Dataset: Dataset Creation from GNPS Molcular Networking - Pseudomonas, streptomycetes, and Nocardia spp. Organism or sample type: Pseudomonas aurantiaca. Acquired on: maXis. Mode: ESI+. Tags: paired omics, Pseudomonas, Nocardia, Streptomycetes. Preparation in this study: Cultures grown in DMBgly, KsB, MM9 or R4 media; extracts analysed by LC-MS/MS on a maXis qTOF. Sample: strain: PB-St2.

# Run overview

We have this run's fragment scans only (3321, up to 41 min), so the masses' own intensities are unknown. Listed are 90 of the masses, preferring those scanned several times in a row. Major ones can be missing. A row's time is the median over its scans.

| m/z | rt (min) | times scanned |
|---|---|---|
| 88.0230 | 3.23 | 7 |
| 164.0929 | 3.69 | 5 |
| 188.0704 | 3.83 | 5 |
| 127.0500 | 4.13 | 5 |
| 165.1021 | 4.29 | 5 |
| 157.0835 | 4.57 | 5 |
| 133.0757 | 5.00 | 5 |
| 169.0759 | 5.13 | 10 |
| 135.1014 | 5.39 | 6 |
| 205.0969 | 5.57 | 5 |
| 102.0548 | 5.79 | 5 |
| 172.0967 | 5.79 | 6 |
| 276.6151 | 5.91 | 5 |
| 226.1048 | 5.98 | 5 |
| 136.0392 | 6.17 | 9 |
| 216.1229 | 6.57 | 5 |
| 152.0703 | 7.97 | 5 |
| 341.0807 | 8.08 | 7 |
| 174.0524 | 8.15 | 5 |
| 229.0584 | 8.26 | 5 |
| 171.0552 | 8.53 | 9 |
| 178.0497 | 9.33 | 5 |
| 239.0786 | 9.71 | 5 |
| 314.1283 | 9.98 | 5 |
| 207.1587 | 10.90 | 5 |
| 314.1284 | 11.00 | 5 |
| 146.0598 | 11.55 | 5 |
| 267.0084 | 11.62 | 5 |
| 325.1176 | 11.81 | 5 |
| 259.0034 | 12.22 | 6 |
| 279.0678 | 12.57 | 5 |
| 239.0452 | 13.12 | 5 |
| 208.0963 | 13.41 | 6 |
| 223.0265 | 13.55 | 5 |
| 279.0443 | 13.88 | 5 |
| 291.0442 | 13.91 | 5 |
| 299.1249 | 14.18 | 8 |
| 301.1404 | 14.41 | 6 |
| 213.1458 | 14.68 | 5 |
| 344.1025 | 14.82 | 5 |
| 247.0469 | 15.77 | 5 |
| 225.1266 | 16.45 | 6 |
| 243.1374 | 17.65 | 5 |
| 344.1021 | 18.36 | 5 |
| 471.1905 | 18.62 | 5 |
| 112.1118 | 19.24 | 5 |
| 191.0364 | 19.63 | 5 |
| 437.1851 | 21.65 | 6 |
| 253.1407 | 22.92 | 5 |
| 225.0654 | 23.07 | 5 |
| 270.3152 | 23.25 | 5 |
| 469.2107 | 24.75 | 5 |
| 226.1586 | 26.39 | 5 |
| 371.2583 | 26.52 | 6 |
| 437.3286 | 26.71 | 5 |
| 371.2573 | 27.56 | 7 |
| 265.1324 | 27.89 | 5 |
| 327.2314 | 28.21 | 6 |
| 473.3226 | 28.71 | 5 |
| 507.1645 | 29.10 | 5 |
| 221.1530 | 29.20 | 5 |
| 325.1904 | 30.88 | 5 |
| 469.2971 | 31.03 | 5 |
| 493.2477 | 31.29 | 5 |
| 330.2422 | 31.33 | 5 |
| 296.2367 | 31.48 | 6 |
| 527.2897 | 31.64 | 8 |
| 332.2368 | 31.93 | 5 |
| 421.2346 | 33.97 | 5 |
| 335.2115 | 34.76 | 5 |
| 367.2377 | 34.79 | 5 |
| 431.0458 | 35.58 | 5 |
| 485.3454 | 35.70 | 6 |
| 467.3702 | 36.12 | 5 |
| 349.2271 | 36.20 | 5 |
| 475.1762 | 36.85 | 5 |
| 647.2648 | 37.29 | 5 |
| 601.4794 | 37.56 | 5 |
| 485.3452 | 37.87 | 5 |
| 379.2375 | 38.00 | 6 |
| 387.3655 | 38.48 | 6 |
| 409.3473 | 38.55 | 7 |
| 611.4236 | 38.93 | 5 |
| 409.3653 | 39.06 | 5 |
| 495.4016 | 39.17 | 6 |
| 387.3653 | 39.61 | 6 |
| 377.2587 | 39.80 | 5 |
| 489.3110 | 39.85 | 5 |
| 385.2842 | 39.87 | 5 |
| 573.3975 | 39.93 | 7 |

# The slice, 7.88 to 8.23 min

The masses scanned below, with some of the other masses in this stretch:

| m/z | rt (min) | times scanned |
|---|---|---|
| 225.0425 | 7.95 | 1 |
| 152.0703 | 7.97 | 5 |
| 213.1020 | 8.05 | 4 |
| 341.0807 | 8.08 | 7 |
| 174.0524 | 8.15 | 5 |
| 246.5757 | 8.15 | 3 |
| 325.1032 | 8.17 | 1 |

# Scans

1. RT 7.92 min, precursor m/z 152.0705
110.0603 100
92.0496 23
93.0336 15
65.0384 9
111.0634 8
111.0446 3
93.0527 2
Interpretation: Likely formula C8H9NO2 ([M+H]+, ion C8H10NO2+). Estimated probability 0.97.
Possible structures for C8H9NO2 [M+H]+ (probability): Acetaminophen, CC(=O)Nc1ccc(O)cc1 (43%); 2-Acetamidophenol, CC(=O)Nc1ccccc1O (18%); other (39%)
Annotated peaks: 65.0384 C5H5+ (C3H5NO2 lost); 92.0496 C6H6N+ (C2H4O2 lost); 93.0336 C6H5O+ (C2H5NO lost); 110.0603 C6H8NO+ (C2H2O lost)

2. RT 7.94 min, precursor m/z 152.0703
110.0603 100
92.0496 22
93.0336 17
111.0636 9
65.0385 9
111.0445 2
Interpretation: Best structure, with high confidence: Acetaminophen, CC(=O)Nc1ccc(O)cc1 (C8H9NO2, [M+H]+). Estimated probability 0.91.
Possible structures for C8H9NO2 [M+H]+ (probability): Acetaminophen, CC(=O)Nc1ccc(O)cc1 (91%); other (9%)
Annotated peaks: 65.0385 C5H5+ (C3H5NO2 lost); 92.0496 C6H6N+ (C2H4O2 lost); 93.0336 C6H5O+ (*c1ccc(O)cc1); 110.0603 C6H8NO+ (C2H2O lost)

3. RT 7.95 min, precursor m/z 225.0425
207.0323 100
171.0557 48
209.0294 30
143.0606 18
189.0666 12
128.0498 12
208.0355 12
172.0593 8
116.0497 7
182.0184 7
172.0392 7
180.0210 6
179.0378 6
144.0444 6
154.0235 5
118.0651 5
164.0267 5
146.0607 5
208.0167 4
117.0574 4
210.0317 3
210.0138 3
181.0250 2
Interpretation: Likely formula C10H9ClN2O2 ([M+H]+, ion C10H10ClN2O2+). Estimated probability 0.94.
Annotated peaks: 116.0497 C8H6N+ (C2H4ClNO2 lost); 118.0651 C8H8N+ (C2H2ClNO2 lost); 128.0498 C9H6N+ (CH4ClNO2 lost); 143.0606 C9H7N2+ (CH3ClO2 lost); 144.0444 C9H6NO+ (CH4ClNO lost); 146.0607 C9H8NO+ (CH2ClNO lost); 164.0267 C9H7ClN+ (CH3NO2 lost); 171.0557 C10H7N2O+; 179.0378 C9H8ClN2+ (CH2O2 lost); 180.0210 C9H7ClNO+ (CH3NO lost); 189.0666 C10H9N2O2+ (HCl lost); 207.0323 C10H8ClN2O+ (H2O lost); 208.0167 C10H7ClNO2+ (NH3 lost)

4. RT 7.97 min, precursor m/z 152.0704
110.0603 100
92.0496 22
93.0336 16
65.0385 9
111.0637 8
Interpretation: Best structure, with high confidence: Acetaminophen, CC(=O)Nc1ccc(O)cc1 (C8H9NO2, [M+H]+). Estimated probability 0.91.
Possible structures for C8H9NO2 [M+H]+ (probability): Acetaminophen, CC(=O)Nc1ccc(O)cc1 (91%); other (9%)
Annotated peaks: 65.0385 C5H5+ (C3H5NO2 lost); 92.0496 C6H6N+ (C2H4O2 lost); 93.0336 C6H5O+ (*c1ccc(O)cc1); 110.0603 C6H8NO+ (C2H2O lost)

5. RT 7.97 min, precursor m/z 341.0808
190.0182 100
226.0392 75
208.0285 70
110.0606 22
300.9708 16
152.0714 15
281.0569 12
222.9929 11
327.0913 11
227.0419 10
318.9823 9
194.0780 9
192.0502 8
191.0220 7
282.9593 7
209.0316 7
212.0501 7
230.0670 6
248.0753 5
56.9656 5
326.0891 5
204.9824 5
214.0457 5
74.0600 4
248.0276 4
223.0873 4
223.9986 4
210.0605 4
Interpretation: Fragments with one fitting formula: 152.0714 C8H10NO2+, 110.0606 C6H8NO+. Tentative formulas, best first: C14H17N2O6S+ 0.13.

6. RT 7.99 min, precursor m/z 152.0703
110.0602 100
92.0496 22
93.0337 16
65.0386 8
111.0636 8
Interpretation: Best structure, with high confidence: Acetaminophen, CC(=O)Nc1ccc(O)cc1 (C8H9NO2, [M+H]+). Estimated probability 0.91.
Possible structures for C8H9NO2 [M+H]+ (probability): Acetaminophen, CC(=O)Nc1ccc(O)cc1 (91%); other (9%)
Annotated peaks: 65.0386 C5H5+ (C3H5NO2 lost); 92.0496 C6H6N+ (C2H4O2 lost); 93.0337 C6H5O+ (*c1ccc(O)cc1); 110.0602 C6H8NO+ (C2H2O lost)

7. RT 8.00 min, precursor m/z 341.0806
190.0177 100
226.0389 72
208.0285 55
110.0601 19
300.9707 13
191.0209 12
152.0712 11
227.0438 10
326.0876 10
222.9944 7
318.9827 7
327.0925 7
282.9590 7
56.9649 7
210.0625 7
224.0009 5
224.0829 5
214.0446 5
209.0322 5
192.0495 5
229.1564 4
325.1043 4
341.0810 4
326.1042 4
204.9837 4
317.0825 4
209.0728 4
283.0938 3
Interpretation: Fragments with one fitting formula: 152.0712 C8H10NO2+. Tentative formulas, best first: C14H17N2O6S+ 0.15.

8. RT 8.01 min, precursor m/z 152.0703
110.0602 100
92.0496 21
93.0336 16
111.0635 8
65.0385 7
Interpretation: Best structure, with high confidence: Acetaminophen, CC(=O)Nc1ccc(O)cc1 (C8H9NO2, [M+H]+). Estimated probability 0.91.
Possible structures for C8H9NO2 [M+H]+ (probability): Acetaminophen, CC(=O)Nc1ccc(O)cc1 (91%); other (9%)
Annotated peaks: 65.0385 C5H5+ (C3H5NO2 lost); 92.0496 C6H6N+ (C2H4O2 lost); 93.0336 C6H5O+ (*c1ccc(O)cc1); 110.0602 C6H8NO+ (C2H2O lost)

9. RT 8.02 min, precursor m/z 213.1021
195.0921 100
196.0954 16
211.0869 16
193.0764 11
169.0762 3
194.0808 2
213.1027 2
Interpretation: Likely formula C13H12N2O ([M+H]+, ion C13H13N2O+). Estimated probability 0.96.
Possible structures for C13H12N2O [M+H]+ (probability): Cordysinin C, CC(O)c1nccc2c1[nH]c1ccccc12 (32%); other (68%)
Annotated peaks: 195.0921 C13H11N2+ (H2O lost); 213.1027 precursor

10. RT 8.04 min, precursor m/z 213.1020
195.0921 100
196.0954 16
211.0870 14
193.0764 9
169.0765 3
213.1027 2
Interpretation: Likely formula C13H12N2O ([M+H]+, ion C13H13N2O+). Estimated probability 0.96.
Possible structures for C13H12N2O [M+H]+ (probability): Cordysinin C, CC(O)c1nccc2c1[nH]c1ccccc12 (32%); other (68%)
Annotated peaks: 195.0921 C13H11N2+ (H2O lost); 213.1027 precursor

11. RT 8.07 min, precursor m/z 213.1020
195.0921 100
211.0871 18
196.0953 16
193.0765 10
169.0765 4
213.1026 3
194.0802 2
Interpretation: Likely formula C13H12N2O ([M+H]+, ion C13H13N2O+). Estimated probability 0.96.
Possible structures for C13H12N2O [M+H]+ (probability): Cordysinin C, CC(O)c1nccc2c1[nH]c1ccccc12 (32%); other (68%)
Annotated peaks: 195.0921 C13H11N2+ (H2O lost); 213.1026 precursor

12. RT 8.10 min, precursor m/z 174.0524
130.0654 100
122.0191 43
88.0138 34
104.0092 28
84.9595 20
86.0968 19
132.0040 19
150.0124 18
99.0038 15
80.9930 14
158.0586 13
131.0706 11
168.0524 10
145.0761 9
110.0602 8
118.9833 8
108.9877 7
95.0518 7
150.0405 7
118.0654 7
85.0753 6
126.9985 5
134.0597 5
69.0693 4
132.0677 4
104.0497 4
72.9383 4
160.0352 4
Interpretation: Ion formula C8H9NNaO2+; adduct and structure open. Another ion of the same compound would help confirm this. Much of the strong signal is not assigned to this ion.

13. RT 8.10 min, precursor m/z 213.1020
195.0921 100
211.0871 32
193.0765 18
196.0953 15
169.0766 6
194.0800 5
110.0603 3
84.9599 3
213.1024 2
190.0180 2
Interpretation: Likely formula C13H12N2O ([M+H]+, ion C13H13N2O+). Estimated probability 0.96.
Possible structures for C13H12N2O [M+H]+ (probability): Cordysinin C, CC(O)c1nccc2c1[nH]c1ccccc12 (32%); other (68%)
Annotated peaks: 169.0766 C11H9N2+ (C2H4O lost); 195.0921 C13H11N2+ (H2O lost); 213.1024 precursor

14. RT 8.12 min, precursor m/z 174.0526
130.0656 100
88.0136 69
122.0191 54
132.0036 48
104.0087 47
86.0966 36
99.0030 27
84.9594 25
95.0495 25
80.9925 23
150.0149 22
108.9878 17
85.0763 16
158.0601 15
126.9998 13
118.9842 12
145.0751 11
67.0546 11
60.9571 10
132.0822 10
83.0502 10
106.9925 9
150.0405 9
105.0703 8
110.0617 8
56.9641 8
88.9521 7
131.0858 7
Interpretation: Ion formula probably C8H9NNaO2+. Another ion of the same compound would help confirm this. Much of the strong signal is not assigned to this ion.

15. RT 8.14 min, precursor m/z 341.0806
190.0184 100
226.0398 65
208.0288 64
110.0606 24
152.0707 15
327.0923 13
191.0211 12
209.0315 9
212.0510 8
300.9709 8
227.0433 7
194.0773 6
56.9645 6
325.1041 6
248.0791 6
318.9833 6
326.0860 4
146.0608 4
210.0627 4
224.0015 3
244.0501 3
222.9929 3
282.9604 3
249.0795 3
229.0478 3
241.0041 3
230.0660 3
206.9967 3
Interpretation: Fragments with one fitting formula: 110.0606 C6H8NO+. Tentative formulas, best first: C14H17N2O6S+ 0.14.

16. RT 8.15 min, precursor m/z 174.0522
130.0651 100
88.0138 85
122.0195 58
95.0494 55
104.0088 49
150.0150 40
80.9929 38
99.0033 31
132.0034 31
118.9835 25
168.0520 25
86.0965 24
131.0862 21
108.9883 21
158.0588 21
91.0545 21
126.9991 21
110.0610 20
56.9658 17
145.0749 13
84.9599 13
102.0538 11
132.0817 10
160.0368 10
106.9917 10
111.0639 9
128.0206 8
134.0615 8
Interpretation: Ion formula C8H9NNaO2+; adduct and structure open. Another ion of the same compound would help confirm this. Much of the strong signal is not assigned to this ion.

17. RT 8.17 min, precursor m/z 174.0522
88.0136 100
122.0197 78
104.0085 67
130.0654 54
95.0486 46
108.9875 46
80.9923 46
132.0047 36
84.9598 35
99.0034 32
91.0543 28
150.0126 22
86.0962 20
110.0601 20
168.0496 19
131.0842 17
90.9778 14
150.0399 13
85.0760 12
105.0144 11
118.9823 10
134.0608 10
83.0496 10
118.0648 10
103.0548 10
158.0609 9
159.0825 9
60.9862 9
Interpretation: Ion formula C8H9NNaO2+; adduct and structure open. Another ion of the same compound would help confirm this. Much of the strong signal is not assigned to this ion.

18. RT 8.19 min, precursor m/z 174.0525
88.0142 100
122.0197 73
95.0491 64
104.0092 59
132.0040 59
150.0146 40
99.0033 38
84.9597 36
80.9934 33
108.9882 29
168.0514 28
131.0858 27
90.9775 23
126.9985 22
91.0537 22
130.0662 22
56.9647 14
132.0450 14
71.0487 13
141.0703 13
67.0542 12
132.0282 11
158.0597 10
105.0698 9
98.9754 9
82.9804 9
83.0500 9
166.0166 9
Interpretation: Ion formula probably C8H9NNaO2+. Another ion of the same compound would help confirm this. Much of the strong signal is not assigned to this ion.

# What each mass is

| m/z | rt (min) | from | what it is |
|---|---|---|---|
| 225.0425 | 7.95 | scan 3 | probably C10H9ClN2O2 [M+H]+ |
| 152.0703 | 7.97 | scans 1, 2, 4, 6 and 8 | Acetaminophen, C8H9NO2 [M+H]+ |
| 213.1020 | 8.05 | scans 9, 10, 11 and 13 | probably C13H12N2O [M+H]+ |
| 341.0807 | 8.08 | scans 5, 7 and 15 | unknown |
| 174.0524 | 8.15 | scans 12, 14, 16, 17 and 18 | probably C8H9NNaO2+ (the spectrum may be mixed) |
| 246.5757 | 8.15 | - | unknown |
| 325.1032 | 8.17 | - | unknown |